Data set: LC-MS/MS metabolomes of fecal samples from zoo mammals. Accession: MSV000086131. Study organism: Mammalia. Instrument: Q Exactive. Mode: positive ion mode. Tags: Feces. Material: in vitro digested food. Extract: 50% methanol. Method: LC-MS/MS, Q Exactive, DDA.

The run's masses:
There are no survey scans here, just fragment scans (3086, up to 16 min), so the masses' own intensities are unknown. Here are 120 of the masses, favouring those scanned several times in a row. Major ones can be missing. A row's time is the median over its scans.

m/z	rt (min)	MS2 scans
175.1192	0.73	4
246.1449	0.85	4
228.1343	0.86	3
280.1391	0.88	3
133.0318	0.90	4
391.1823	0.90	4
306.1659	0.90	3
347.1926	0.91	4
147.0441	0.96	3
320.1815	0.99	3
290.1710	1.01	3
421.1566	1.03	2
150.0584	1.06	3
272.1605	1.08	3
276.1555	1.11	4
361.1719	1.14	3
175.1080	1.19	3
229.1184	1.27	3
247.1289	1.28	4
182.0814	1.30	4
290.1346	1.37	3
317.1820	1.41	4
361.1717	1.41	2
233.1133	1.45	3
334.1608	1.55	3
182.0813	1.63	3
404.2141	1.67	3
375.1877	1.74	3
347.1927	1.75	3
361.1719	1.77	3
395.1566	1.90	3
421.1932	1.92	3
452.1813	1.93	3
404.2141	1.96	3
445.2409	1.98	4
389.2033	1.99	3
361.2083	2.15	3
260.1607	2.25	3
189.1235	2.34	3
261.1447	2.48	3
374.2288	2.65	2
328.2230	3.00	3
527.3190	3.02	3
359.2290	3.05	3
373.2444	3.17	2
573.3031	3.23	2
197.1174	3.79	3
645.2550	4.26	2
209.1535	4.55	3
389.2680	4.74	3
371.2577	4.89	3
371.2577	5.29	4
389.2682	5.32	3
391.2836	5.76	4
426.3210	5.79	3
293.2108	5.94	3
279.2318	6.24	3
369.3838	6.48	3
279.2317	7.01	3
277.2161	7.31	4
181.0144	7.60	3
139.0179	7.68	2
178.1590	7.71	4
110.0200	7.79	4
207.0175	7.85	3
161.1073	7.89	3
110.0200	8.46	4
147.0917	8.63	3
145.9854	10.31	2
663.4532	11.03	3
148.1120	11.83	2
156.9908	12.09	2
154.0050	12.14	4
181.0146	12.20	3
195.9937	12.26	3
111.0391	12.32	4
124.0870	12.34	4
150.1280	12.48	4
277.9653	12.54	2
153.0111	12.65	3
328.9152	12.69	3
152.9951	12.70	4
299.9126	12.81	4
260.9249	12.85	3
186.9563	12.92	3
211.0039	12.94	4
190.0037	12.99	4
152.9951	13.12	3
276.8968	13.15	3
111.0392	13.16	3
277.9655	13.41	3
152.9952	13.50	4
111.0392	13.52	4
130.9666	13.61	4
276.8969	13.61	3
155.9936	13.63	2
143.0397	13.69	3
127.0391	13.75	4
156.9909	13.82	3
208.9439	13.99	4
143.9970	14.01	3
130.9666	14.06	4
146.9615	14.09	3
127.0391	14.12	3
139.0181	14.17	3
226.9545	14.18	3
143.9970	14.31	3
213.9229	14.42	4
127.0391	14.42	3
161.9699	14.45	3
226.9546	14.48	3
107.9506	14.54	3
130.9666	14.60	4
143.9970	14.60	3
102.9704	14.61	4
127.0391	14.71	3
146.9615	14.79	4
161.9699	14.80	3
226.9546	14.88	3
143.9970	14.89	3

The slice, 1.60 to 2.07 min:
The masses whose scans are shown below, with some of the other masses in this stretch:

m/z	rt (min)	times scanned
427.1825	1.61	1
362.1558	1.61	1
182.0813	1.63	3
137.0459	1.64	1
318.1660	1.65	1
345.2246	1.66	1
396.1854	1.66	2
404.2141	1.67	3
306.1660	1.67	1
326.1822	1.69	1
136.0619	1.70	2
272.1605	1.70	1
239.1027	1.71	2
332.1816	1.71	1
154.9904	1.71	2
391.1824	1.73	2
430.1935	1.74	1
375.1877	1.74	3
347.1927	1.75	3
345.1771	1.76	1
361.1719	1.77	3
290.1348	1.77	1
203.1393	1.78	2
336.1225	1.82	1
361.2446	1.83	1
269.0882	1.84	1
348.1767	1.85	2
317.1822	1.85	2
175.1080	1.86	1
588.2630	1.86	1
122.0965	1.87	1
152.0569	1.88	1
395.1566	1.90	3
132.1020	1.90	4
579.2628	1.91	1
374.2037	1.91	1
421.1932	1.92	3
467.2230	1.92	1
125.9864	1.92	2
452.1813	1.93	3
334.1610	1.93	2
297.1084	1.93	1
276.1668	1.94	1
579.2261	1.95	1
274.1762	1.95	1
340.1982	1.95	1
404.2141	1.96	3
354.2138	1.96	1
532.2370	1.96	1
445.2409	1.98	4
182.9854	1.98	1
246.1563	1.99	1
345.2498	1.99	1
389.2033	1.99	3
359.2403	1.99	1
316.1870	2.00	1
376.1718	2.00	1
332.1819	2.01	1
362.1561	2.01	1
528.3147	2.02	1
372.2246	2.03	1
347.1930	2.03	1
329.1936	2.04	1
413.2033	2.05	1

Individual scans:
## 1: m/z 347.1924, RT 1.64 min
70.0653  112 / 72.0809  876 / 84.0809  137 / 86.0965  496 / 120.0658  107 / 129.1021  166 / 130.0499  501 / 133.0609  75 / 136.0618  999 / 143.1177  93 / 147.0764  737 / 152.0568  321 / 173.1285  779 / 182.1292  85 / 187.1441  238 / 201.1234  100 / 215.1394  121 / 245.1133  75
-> C14H27N4O6+; most likely C14H26N4O6 as [M+H]+. No structure assigned. Likely class: Polypeptides.
Peak formulas, by exact mass:
m/z 245.1133 C10H17N2O5+
m/z 215.1394 C10H19N2O3+
m/z 201.1234 C9H17N2O3+
m/z 187.1441 C9H19N2O2+
m/z 182.1292 C9H16N3O+
m/z 173.1285 C8H17N2O2+
m/z 147.0764 C5H11N2O3+
m/z 143.1177 C7H15N2O+
m/z 133.0609 C4H9N2O3+
m/z 130.0499 C5H8NO3+
m/z 129.1021 C6H13N2O+
m/z 120.0658 C4H10NO3+
m/z 86.0965 C5H12N+
m/z 84.0809 C5H10N+
m/z 72.0809 C4H10N+
m/z 70.0653 C4H8N+

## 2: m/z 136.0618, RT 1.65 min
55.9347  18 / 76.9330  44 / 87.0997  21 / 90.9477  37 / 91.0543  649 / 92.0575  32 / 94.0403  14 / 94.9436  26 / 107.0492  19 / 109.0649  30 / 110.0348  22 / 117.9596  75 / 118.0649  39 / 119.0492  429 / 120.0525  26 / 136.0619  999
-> The ion is C5H6N5+.

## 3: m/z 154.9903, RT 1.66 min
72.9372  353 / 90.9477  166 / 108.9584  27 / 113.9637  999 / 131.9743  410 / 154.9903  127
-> Reads as inorganic or metal-containing ion.

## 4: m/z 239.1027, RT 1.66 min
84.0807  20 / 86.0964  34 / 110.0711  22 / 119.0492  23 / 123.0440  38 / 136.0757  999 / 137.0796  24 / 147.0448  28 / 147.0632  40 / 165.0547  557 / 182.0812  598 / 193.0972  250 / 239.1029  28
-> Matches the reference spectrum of Gly-Tyr. Formula C11H14N2O4, ion [M+H]+, structure NCC(O)=NC(Cc1ccc(O)cc1)C(=O)O.
Peak formulas, by exact mass:
m/z 239.1029 C11H15N2O4+ precursor
m/z 193.0972 C10H13N2O2+ (CH2O2 lost)
m/z 182.0812 C9H12NO3+ (C2H3NO lost)
m/z 165.0547 C9H9O3+ (C2H6N2O lost)
m/z 147.0448 C9H7O2+ (C2H8N2O2 lost)
m/z 136.0757 C8H10NO+ tyrosine immonium
m/z 123.0440 C7H7O2+
m/z 119.0492 C8H7O+

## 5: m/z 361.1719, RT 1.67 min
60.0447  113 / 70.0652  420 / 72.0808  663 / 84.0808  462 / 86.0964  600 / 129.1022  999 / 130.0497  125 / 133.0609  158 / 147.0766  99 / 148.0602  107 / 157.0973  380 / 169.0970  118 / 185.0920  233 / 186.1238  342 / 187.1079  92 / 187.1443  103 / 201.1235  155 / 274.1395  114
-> C14H25N4O7+; most likely C14H24N4O7 as [M+H]+. No structure assigned.
Peak formulas, by exact mass:
m/z 274.1395 C11H20N3O5+ (C3H5NO2 lost)
m/z 201.1235 C9H17N2O3+
m/z 187.1443 C9H19N2O2+
m/z 187.1079 C8H15N2O3+
m/z 186.1238 C8H16N3O2+
m/z 185.0920 C8H13N2O3+
m/z 169.0970 C8H13N2O2+
m/z 157.0973 C7H13N2O2+
m/z 148.0602 C5H10NO4+
m/z 147.0766 C5H11N2O3+
m/z 133.0609 C4H9N2O3+
m/z 130.0497 C5H8NO3+
m/z 129.1022 C6H13N2O+
m/z 86.0964 C5H12N+
m/z 84.0808 C5H10N+
m/z 72.0808 C4H10N+
m/z 70.0652 C4H8N+
m/z 60.0447 C2H6NO+

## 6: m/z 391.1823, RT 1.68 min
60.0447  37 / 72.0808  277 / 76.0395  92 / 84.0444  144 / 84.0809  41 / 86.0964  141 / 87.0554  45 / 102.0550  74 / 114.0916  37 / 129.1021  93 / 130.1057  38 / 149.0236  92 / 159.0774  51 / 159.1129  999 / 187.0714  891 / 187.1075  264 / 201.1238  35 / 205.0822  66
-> C15H27N4O8+; most likely C15H26N4O8 as [M+H]+. No structure assigned.
Peak formulas, by exact mass:
m/z 205.0822 C7H13N2O5+
m/z 187.1075 C8H15N2O3+
m/z 187.0714 C7H11N2O4+
m/z 159.1129 C7H15N2O2+
m/z 159.0774 C6H11N2O3+
m/z 149.0236 C8H5O3+
m/z 129.1021 C6H13N2O+
m/z 102.0550 C4H8NO2+
m/z 87.0554 C3H7N2O+
m/z 86.0964 C5H12N+
m/z 84.0809 C5H10N+
m/z 84.0444 C4H6NO+
m/z 76.0395 C2H6NO2+
m/z 72.0808 C4H10N+
Chance of each structure for C15H26N4O8 [M+H]+:
0.18 CC(C)C(NC(=O)C(N)CO)C(=O)NC(CCC(=O)O)C(=O)NCC(=O)O (in silico)
0.03 AS-I toxin, CC(C)C(NC(=O)C(N)CO)C(=O)NCC(=O)NC(CCC(=O)O)C(=O)O
0.79 something else

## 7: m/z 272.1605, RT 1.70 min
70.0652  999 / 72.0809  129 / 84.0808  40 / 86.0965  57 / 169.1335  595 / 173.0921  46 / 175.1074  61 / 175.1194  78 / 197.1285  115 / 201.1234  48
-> Likely Pro-Val-Gly, CC(C)C(NC(=O)C1CCCN1)C(=O)NCC(=O)O or a close isomer (C12H21N3O4, [M+H]+). Likely class: Carboxylic acids and derivatives.
Peak formulas, by exact mass:
m/z 201.1234 C9H17N2O3+ (C3H5NO lost)
m/z 197.1285 C10H17N2O2+ (C2H5NO2 lost)
m/z 175.1074 C7H15N2O3+ (C5H7NO lost)
m/z 173.0921 C7H13N2O3+ (C5H9NO lost)
m/z 169.1335 C9H17N2O+
m/z 86.0965 C5H12N+
m/z 84.0808 C5H10N+
m/z 72.0809 C4H10N+
m/z 70.0652 C4H8N+

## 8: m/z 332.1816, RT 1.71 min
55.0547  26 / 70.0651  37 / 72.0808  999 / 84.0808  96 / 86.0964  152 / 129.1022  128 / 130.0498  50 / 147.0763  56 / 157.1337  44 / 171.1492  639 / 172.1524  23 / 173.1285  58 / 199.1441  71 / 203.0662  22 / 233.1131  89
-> C14H26N3O6+; most likely C14H25N3O6 as [M+H]+. No structure assigned.
Peak formulas, by exact mass:
m/z 233.1131 C9H17N2O5+ (C5H9NO lost)
m/z 199.1441 C10H19N2O2+
m/z 173.1285 C8H17N2O2+
m/z 171.1492 C9H19N2O+
m/z 157.1337 C8H17N2O+
m/z 147.0763 C5H11N2O3+
m/z 130.0498 C5H8NO3+
m/z 129.1022 C6H13N2O+
m/z 86.0964 C5H12N+
m/z 84.0808 C5H10N+
m/z 72.0808 C4H10N+
Chance of each structure for C14H25N3O6 [M+H]+:
0.16 Val-Val-Asp, CC(C)C(N)C(=O)NC(C(=O)NC(CC(=O)O)C(=O)O)C(C)C
0.84 something else

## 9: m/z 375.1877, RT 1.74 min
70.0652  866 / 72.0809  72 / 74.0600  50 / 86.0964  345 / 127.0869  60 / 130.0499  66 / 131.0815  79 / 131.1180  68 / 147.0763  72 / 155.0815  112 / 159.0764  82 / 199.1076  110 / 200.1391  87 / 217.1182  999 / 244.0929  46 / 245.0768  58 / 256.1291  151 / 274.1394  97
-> C15H27N4O7+; most likely C15H26N4O7 as [M+H]+. No structure assigned.
Peak formulas, by exact mass:
m/z 274.1394 C11H20N3O5+
m/z 256.1291 C11H18N3O4+
m/z 245.0768 C9H13N2O6+
m/z 244.0929 C9H14N3O5+
m/z 217.1182 C9H17N2O4+
m/z 200.1391 C9H18N3O2+
m/z 199.1076 C9H15N2O3+
m/z 159.0764 C6H11N2O3+
m/z 155.0815 C7H11N2O2+
m/z 147.0763 C5H11N2O3+
m/z 131.1180 C6H15N2O+
m/z 131.0815 C5H11N2O2+
m/z 130.0499 C5H8NO3+
m/z 127.0869 C6H11N2O+
m/z 86.0964 C5H12N+
m/z 74.0600 C3H8NO+
m/z 72.0809 C4H10N+
m/z 70.0652 C4H8N+

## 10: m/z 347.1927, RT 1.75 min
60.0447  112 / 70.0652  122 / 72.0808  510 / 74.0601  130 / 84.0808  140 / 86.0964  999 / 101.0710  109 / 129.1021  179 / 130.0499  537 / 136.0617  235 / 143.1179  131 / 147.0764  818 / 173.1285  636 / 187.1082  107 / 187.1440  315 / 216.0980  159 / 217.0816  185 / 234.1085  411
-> C14H27N4O6+; most likely C14H26N4O6 as [M+H]+. No structure assigned. Likely class: Polypeptides.
Peak formulas, by exact mass:
m/z 234.1085 C8H16N3O5+
m/z 217.0816 C8H13N2O5+
m/z 216.0980 C8H14N3O4+
m/z 187.1440 C9H19N2O2+
m/z 187.1082 C8H15N2O3+
m/z 173.1285 C8H17N2O2+
m/z 147.0764 C5H11N2O3+
m/z 143.1179 C7H15N2O+
m/z 130.0499 C5H8NO3+
m/z 129.1021 C6H13N2O+
m/z 101.0710 C4H9N2O+
m/z 86.0964 C5H12N+
m/z 84.0808 C5H10N+
m/z 74.0601 C3H8NO+
m/z 72.0808 C4H10N+
m/z 70.0652 C4H8N+
m/z 60.0447 C2H6NO+

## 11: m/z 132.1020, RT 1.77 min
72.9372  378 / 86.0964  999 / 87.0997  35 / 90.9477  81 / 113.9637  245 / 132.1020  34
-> The ion is C6H14NO2+. Likely class: Carboxylic acids and derivatives. May be an in-source fragment.
Peak formulas, by exact mass:
m/z 132.1020 C6H14NO2+ precursor
m/z 86.0964 C5H12N+ (CH2O2 lost)

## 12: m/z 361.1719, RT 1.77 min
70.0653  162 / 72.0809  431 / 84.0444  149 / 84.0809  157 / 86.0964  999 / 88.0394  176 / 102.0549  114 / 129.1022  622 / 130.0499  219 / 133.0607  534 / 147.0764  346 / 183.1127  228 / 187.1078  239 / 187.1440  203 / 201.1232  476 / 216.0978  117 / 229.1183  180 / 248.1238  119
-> C14H25N4O7+; most likely C14H24N4O7 as [M+H]+. No structure assigned.
Peak formulas, by exact mass:
m/z 248.1238 C9H18N3O5+
m/z 229.1183 C10H17N2O4+
m/z 216.0978 C8H14N3O4+
m/z 201.1232 C9H17N2O3+
m/z 187.1440 C9H19N2O2+
m/z 187.1078 C8H15N2O3+
m/z 183.1127 C9H15N2O2+
m/z 147.0764 C5H11N2O3+
m/z 133.0607 C4H9N2O3+
m/z 130.0499 C5H8NO3+
m/z 129.1022 C6H13N2O+
m/z 102.0549 C4H8NO2+
m/z 88.0394 C3H6NO2+
m/z 86.0964 C5H12N+
m/z 84.0809 C5H10N+
m/z 84.0444 C4H6NO+
m/z 72.0809 C4H10N+
m/z 70.0653 C4H8N+

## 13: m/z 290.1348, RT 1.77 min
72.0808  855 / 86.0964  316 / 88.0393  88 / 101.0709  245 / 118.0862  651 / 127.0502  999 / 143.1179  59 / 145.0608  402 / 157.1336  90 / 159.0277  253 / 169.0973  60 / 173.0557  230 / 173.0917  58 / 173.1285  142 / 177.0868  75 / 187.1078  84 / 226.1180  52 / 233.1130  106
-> C11H20N3O6+; most likely C11H19N3O6 as [M+H]+. No structure assigned.
Peak formulas, by exact mass:
m/z 233.1130 C9H17N2O5+ (C2H3NO lost)
m/z 226.1180 C10H16N3O3+ (CH2O2 + H2O lost)
m/z 187.1078 C8H15N2O3+
m/z 177.0868 C6H13N2O4+
m/z 173.1285 C8H17N2O2+
m/z 173.0917 C7H13N2O3+
m/z 173.0557 C6H9N2O4+
m/z 169.0973 C8H13N2O2+
m/z 159.0277 C4H5N3O4+•
m/z 157.1336 C8H17N2O+
m/z 145.0608 C5H9N2O3+
m/z 143.1179 C7H15N2O+
m/z 127.0502 C5H7N2O2+
m/z 118.0862 C5H12NO2+
m/z 101.0709 C4H9N2O+
m/z 88.0393 C3H6NO2+
m/z 86.0964 C5H12N+
m/z 72.0808 C4H10N+
Chance of each structure for C11H19N3O6 [M+H]+:
0.47 Gly-Asp-Val, CC(C)C(NC(=O)C(CC(=O)O)NC(=O)CN)C(=O)O
0.53 something else

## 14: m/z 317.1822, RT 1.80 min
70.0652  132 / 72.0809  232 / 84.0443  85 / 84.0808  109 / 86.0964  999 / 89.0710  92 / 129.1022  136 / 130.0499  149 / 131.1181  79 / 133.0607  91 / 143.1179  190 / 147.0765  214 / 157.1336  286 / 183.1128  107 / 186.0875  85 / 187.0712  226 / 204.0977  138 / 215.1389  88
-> C13H25N4O5+; most likely C13H24N4O5 as [M+H]+. No structure assigned.
Peak formulas, by exact mass:
m/z 215.1389 C10H19N2O3+
m/z 204.0977 C7H14N3O4+
m/z 187.0712 C7H11N2O4+
m/z 186.0875 C7H12N3O3+
m/z 183.1128 C9H15N2O2+
m/z 157.1336 C8H17N2O+
m/z 147.0765 C5H11N2O3+
m/z 143.1179 C7H15N2O+
m/z 133.0607 C4H9N2O3+
m/z 131.1181 C6H15N2O+
m/z 130.0499 C5H8NO3+
m/z 129.1022 C6H13N2O+
m/z 89.0710 C3H9N2O+
m/z 86.0964 C5H12N+
m/z 84.0808 C5H10N+
m/z 84.0443 C4H6NO+
m/z 72.0809 C4H10N+
m/z 70.0652 C4H8N+

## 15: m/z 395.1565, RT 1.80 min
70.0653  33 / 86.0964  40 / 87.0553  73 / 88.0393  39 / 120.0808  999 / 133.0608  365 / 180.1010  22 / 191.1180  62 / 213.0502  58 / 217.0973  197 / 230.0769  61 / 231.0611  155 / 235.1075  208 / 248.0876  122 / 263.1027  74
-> Likely Phe-Asp-Asn, NC(=O)CC(NC(=O)C(CC(=O)O)NC(=O)C(N)Cc1ccccc1)C(=O)O or a close isomer (C17H22N4O7, [M+H]+).
Peak formulas, by exact mass:
m/z 263.1027 C13H15N2O4+
m/z 248.0876 C8H14N3O6+
m/z 235.1075 C12H15N2O3+
m/z 231.0611 C8H11N2O6+
m/z 230.0769 C8H12N3O5+
m/z 217.0973 C12H13N2O2+
m/z 213.0502 C8H9N2O5+
m/z 191.1180 C11H15N2O+
m/z 133.0608 C4H9N2O3+
m/z 120.0808 C8H10N+
m/z 87.0553 C3H7N2O+
m/z 86.0964 C5H12N+

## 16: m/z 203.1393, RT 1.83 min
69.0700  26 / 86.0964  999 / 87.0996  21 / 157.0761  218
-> C9H19N2O3+; most likely C9H18N2O3 as [M+H]+. No structure assigned.
Peak formulas, by exact mass:
m/z 86.0964 C5H12N+
Chance of each structure for C9H18N2O3 [M+H]+:
0.23 Ala-Ile, CCC(C)C(NC(=O)C(C)N)C(=O)O
0.04 Ala-Leu, CC(C)CC(NC(=O)C(C)N)C(=O)O
0.73 something else

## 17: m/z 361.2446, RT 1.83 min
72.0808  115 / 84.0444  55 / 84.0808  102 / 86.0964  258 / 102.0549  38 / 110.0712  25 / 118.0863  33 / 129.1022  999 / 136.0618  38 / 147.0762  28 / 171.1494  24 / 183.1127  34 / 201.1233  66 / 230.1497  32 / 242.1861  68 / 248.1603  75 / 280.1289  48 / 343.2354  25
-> [M+H]+ of C16H32N4O5; a weak lead is Leu-Lys-Thr, CC(C)CC(N)C(=O)NC(CCCCN)C(=O)NC(C(=O)O)C(C)O or something close to it.
Peak formulas, by exact mass:
m/z 248.1603 C10H22N3O4+
m/z 242.1861 C12H24N3O2+
m/z 201.1233 C9H17N2O3+
m/z 129.1022 C6H13N2O+
m/z 86.0964 C5H12N+
m/z 84.0808 C5H10N+
m/z 84.0444 C4H6NO+
m/z 72.0808 C4H10N+

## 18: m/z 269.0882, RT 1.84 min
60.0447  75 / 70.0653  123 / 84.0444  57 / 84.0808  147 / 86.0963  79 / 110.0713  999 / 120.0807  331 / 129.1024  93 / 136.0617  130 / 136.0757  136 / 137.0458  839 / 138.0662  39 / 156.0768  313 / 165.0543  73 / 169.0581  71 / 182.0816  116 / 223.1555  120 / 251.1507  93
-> Tentatively Inosine, O=c1nc[nH]c2c1ncn2C1OC(CO)C(O)C1O (C10H12N4O5, [M+H]+). Likely class: Purine nucleosides.
Peak formulas, by exact mass:
m/z 182.0816 C9H12NO3+ (CHN3O2 lost)
m/z 156.0768 C6H10N3O2+
m/z 137.0458 C5H5N4O+
m/z 136.0757 C8H10NO+
m/z 120.0807 C8H10N+
m/z 110.0713 C5H8N3+
m/z 84.0808 C5H10N+
m/z 84.0444 C4H6NO+
m/z 70.0653 C4H8N+
m/z 60.0447 C2H6NO+
Chance of each structure for C10H12N4O5 [M+H]+:
0.65 Inosine, O=c1nc[nH]c2c1ncn2C1OC(CO)C(O)C1O
0.04 Allopurinol riboside, OCC1OC(n2ncc3c(O)ncnc32)C(O)C1O
0.31 something else

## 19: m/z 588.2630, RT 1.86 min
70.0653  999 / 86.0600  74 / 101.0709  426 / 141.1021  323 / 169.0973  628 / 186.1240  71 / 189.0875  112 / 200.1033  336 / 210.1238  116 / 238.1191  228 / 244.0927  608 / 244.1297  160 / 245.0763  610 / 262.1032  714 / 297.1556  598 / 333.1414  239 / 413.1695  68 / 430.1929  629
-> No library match. No formula scored well. Fragments with one fitting formula: 169.0973 C8H13N2O2+, 141.1021 C7H13N2O+, 101.0709 C4H9N2O+, 86.0600 C4H8NO+, 70.0653 C4H8N+.

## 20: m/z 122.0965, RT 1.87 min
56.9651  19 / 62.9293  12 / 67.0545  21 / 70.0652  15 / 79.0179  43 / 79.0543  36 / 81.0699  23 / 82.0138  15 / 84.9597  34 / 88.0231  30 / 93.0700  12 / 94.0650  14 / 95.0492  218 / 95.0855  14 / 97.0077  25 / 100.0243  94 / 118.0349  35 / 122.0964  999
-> Tentative composition C8H12N+. May be an in-source fragment.

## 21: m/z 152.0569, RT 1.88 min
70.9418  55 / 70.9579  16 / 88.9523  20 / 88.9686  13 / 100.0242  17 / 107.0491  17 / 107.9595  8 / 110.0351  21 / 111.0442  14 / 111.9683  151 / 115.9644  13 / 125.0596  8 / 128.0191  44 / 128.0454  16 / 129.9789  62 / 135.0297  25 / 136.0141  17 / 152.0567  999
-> Reads as inorganic or metal-containing ion.

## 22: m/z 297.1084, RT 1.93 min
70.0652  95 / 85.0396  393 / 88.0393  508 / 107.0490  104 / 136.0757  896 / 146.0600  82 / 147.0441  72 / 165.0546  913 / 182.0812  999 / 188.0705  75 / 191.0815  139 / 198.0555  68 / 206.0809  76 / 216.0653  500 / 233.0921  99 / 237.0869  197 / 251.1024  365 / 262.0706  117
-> Likely Aspartyltyrosine, NC(CC(=O)O)C(=O)NC(Cc1ccc(O)cc1)C(=O)O or a close isomer (C13H16N2O6, [M+H]+).
Peak formulas, by exact mass:
m/z 262.0706 C13H12NO5+ (H2O + NH3 lost)
m/z 251.1024 C12H15N2O4+ (CH2O2 lost)
m/z 237.0869 C11H13N2O4+ (C2H4O2 lost)
m/z 233.0921 C12H13N2O3+ (CH2O2 + H2O lost)
m/z 216.0653 C12H10NO3+
m/z 206.0809 C11H12NO3+ (C2H5NO3 lost)
m/z 198.0555 C12H8NO2+
m/z 191.0815 C10H11N2O2+
m/z 188.0705 C11H10NO2+
m/z 182.0812 C9H12NO3+
m/z 165.0546 C9H9O3+
m/z 147.0441 C9H7O2+
m/z 146.0600 C9H8NO+
m/z 136.0757 C8H10NO+
m/z 107.0490 C7H7O+
m/z 88.0393 C3H6NO2+
m/z 85.0396 C3H5N2O+
m/z 70.0652 C4H8N+

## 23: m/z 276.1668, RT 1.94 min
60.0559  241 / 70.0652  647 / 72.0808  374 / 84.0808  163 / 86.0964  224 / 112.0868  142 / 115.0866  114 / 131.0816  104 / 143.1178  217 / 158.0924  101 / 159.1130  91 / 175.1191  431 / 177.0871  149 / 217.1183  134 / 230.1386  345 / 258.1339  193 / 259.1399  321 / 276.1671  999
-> C10H22N5O4+; most likely C10H21N5O4 as [M+H]+. No structure assigned.
Peak formulas, by exact mass:
m/z 276.1671 C10H22N5O4+ precursor
m/z 259.1399 C10H19N4O4+ (NH3 lost)
m/z 217.1183 C9H17N2O4+ (CH5N3 lost)
m/z 177.0871 C6H13N2O4+ (C4H9N3 lost)
m/z 175.1191 C6H15N4O2+
m/z 159.1130 C7H15N2O2+
m/z 158.0924 C6H12N3O2+
m/z 143.1178 C7H15N2O+
m/z 131.0816 C5H11N2O2+
m/z 115.0866 C5H11N2O+
m/z 112.0868 C5H10N3+
m/z 86.0964 C5H12N+
m/z 84.0808 C5H10N+
m/z 72.0808 C4H10N+
m/z 70.0652 C4H8N+
Chance of each structure for C10H21N5O4 [M+H]+:
0.48 Arginylthreonine, CC(O)C(NC(=O)C(N)CCCNC(=N)N)C(=O)O
0.07 CC(O)C(N)C(=O)NC(CCCN=C(N)N)C(=O)O
0.45 something else

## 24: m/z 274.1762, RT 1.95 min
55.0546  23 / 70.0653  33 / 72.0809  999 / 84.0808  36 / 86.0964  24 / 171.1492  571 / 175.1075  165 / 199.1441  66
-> [M+H]+ of C12H23N3O4; a weak lead is Val-Val-Gly, CC(C)C(N)C(=O)NC(C(=O)NCC(=O)O)C(C)C or something close to it.
Peak formulas, by exact mass:
m/z 199.1441 C10H19N2O2+ (C2H5NO2 lost)
m/z 175.1075 C7H15N2O3+ (C5H9NO lost)
m/z 171.1492 C9H19N2O+
m/z 72.0809 C4H10N+

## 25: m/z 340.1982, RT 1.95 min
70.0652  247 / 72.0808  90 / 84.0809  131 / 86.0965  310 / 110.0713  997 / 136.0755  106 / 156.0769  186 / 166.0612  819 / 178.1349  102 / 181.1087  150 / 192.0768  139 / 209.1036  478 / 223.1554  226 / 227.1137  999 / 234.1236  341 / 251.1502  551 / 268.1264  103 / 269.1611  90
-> C15H26N5O4+; most likely C15H25N5O4 as [M+H]+. No structure assigned.
Peak formulas, by exact mass:
m/z 269.1611 C12H21N4O3+ (C3H5NO lost)
m/z 251.1502 C12H19N4O2+ (C3H7NO2 lost)
m/z 234.1236 C12H16N3O2+
m/z 227.1137 C9H15N4O3+
m/z 223.1554 C11H19N4O+
m/z 209.1036 C9H13N4O2+
m/z 192.0768 C9H10N3O2+
m/z 181.1087 C8H13N4O+
m/z 178.1349 C12H18O+•
m/z 166.0612 C7H8N3O2+
m/z 156.0769 C6H10N3O2+
m/z 136.0755 C8H10NO+
m/z 110.0713 C5H8N3+
m/z 86.0965 C5H12N+
m/z 84.0809 C5H10N+
m/z 72.0808 C4H10N+
m/z 70.0652 C4H8N+
Chance of each structure for C15H25N5O4 [M+H]+:
0.09 CCC(C)C(NC(=O)C(Cc1cnc[nH]1)NC(=O)C(C)N)C(=O)O
0.04 CC(C)CC(NC(=O)C(Cc1cnc[nH]1)NC(=O)C(C)N)C(=O)O
0.87 something else

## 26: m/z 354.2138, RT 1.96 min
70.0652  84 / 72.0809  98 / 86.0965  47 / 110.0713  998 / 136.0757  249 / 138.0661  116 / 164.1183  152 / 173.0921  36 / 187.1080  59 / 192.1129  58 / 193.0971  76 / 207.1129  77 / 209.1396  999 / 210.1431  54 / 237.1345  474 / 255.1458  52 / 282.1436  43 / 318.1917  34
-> C16H28N5O4+; most likely C16H27N5O4 as [M+H]+. No structure assigned.
Peak formulas, by exact mass:
m/z 255.1458 C11H19N4O3+ (C5H9NO lost)
m/z 237.1345 C11H17N4O2+
m/z 209.1396 C10H17N4O+
m/z 207.1129 C11H15N2O2+
m/z 193.0971 C10H13N2O2+
m/z 192.1129 C10H14N3O+
m/z 187.1080 C8H15N2O3+
m/z 164.1183 C9H14N3+
m/z 138.0661 C6H8N3O+
m/z 136.0757 C8H10NO+
m/z 110.0713 C5H8N3+
m/z 86.0965 C5H12N+
m/z 72.0809 C4H10N+
m/z 70.0652 C4H8N+

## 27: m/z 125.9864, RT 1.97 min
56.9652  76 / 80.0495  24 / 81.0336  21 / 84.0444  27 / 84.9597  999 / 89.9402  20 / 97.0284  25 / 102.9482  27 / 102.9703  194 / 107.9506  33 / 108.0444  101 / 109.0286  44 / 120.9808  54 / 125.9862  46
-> Likely calcium adduct ion: CaC3H4NO2+.

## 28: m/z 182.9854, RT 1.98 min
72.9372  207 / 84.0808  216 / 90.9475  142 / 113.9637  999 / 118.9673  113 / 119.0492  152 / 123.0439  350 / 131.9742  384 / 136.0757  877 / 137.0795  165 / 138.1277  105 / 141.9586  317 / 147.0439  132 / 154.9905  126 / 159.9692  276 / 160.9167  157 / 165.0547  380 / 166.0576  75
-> Likely iron adduct ion: FeC5H7N2O2+.

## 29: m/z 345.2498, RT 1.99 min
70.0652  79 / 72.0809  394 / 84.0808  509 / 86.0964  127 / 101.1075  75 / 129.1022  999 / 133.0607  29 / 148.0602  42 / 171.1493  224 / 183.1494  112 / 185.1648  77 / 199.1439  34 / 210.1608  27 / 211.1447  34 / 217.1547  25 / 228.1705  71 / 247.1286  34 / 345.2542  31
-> C16H33N4O4+; most likely C16H32N4O4 as [M+H]+. No structure assigned.
Peak formulas, by exact mass:
m/z 228.1705 C11H22N3O2+
m/z 185.1648 C10H21N2O+
m/z 183.1494 C10H19N2O+
m/z 171.1493 C9H19N2O+
m/z 148.0602 C5H10NO4+
m/z 129.1022 C6H13N2O+
m/z 101.1075 C5H13N2+
m/z 86.0964 C5H12N+
m/z 84.0808 C5H10N+
m/z 72.0809 C4H10N+
m/z 70.0652 C4H8N+
Chance of each structure for C16H32N4O4 [M+H]+:
0.44 Lys-Val-Val, CC(C)C(NC(=O)C(NC(=O)C(N)CCCCN)C(C)C)C(=O)O
0.56 something else

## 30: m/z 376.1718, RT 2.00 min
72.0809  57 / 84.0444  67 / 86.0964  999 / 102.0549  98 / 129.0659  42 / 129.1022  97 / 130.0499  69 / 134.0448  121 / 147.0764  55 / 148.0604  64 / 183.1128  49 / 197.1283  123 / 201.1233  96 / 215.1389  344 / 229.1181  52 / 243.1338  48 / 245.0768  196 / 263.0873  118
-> [M+H]+ of C15H25N3O8; a weak lead is Ile-Glu-Asp, CCC(C)C(N)C(=O)NC(CCC(=O)O)C(=O)NC(CC(=O)O)C(=O)O or something close to it.
Peak formulas, by exact mass:
m/z 263.0873 C9H15N2O7+
m/z 245.0768 C9H13N2O6+
m/z 243.1338 C11H19N2O4+
m/z 229.1181 C10H17N2O4+
m/z 215.1389 C10H19N2O3+
m/z 201.1233 C9H17N2O3+
m/z 197.1283 C10H17N2O2+
m/z 183.1128 C9H15N2O2+
m/z 148.0604 C5H10NO4+
m/z 147.0764 C5H11N2O3+
m/z 134.0448 C4H8NO4+
m/z 130.0499 C5H8NO3+
m/z 129.1022 C6H13N2O+
m/z 129.0659 C5H9N2O2+
m/z 102.0549 C4H8NO2+
m/z 86.0964 C5H12N+
m/z 84.0444 C4H6NO+
m/z 72.0809 C4H10N+
Chance of each structure for C15H25N3O8 [M+H]+:
0.33 Ile-Glu-Asp, CCC(C)C(N)C(=O)NC(CCC(=O)O)C(=O)NC(CC(=O)O)C(=O)O
0.05 Leu-Glu-Asp, CC(C)CC(N)C(=O)NC(CCC(=O)O)C(=O)NC(CC(=O)O)C(=O)O
0.62 something else

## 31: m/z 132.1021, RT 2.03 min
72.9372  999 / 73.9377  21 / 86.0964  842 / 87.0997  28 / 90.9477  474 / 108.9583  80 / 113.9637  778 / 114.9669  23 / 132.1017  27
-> The ion is C6H14NO2+. May be an in-source fragment. Some main peaks are unassigned, so the spectrum may be mixed.

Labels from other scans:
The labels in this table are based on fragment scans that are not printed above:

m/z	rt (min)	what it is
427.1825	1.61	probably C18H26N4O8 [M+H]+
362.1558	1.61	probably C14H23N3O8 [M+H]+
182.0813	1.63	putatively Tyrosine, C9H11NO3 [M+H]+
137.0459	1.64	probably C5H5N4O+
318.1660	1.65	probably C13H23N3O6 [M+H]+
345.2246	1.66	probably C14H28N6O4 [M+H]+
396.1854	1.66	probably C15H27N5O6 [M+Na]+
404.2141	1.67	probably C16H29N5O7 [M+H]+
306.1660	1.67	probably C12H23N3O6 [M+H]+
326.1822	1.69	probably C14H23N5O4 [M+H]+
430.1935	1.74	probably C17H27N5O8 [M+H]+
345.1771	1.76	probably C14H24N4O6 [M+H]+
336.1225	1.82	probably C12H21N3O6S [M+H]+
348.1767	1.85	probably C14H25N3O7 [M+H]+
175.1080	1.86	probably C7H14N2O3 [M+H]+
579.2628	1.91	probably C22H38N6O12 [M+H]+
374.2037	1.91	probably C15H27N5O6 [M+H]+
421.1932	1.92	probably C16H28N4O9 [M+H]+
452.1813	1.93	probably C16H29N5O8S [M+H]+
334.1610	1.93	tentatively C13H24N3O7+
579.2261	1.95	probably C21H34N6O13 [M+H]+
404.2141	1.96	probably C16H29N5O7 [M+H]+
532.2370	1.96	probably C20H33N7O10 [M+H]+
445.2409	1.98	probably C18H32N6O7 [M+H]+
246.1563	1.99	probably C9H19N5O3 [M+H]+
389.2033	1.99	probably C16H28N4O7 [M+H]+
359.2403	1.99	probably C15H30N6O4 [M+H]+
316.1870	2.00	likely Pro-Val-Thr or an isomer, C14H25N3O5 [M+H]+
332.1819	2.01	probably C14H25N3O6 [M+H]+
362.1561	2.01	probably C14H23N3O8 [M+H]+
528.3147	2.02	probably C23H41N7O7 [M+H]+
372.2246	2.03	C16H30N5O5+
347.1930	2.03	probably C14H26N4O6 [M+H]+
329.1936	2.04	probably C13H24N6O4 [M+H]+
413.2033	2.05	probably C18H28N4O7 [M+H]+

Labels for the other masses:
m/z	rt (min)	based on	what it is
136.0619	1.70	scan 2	probably C5H6N5+
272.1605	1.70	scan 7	likely Pro-Val-Gly or an isomer, C12H21N3O4 [M+H]+
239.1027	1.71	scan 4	putatively Gly-Tyr, C11H14N2O4 [M+H]+
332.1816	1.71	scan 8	probably C14H25N3O6 [M+H]+
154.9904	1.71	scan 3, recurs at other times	probably an inorganic or metal-containing ion (perhaps background, or a peak's tail)
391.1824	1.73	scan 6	probably C15H26N4O8 [M+H]+
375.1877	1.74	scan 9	probably C15H26N4O7 [M+H]+
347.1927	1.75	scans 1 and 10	probably C14H26N4O6 [M+H]+
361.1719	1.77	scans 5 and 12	probably C14H24N4O7 [M+H]+
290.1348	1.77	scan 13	probably C11H19N3O6 [M+H]+
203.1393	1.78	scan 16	probably C9H18N2O3 [M+H]+
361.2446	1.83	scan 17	tentatively Leu-Lys-Thr or an isomer, C16H32N4O5 [M+H]+
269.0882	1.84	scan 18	tentatively Inosine, C10H12N4O5 [M+H]+
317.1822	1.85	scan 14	probably C13H24N4O5 [M+H]+
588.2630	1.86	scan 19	unlabelled
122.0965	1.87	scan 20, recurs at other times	tentatively C8H12N+ (perhaps background, or a peak's tail)
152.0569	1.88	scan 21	probably an inorganic or metal-containing ion
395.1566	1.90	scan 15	likely Phe-Asp-Asn or an isomer, C17H22N4O7 [M+H]+
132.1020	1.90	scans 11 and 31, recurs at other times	C6H14NO2+ (perhaps background, or a peak's tail)
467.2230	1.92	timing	probably [M+Na]+ of the molecule that gives 445.2409 (C18H32N6O7)
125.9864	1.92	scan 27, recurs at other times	probably a calcium adduct ion (perhaps background, or a peak's tail)
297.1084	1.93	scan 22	likely Aspartyltyrosine or an isomer, C13H16N2O6 [M+H]+
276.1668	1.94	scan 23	probably C10H21N5O4 [M+H]+
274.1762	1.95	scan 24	tentatively Val-Val-Gly or an isomer, C12H23N3O4 [M+H]+
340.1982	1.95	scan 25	probably C15H25N5O4 [M+H]+
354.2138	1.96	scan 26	probably C16H27N5O4 [M+H]+
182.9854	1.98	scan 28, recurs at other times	probably an iron adduct ion (perhaps background, or a peak's tail)
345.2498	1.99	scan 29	probably C16H32N4O4 [M+H]+
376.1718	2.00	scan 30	tentatively Ile-Glu-Asp or an isomer, C15H25N3O8 [M+H]+

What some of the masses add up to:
- At 1.98 min, 2 masses probably come from one molecule, C18H32N6O7: 445.2409 [M+H]+ and 467.2230 [M+Na]+.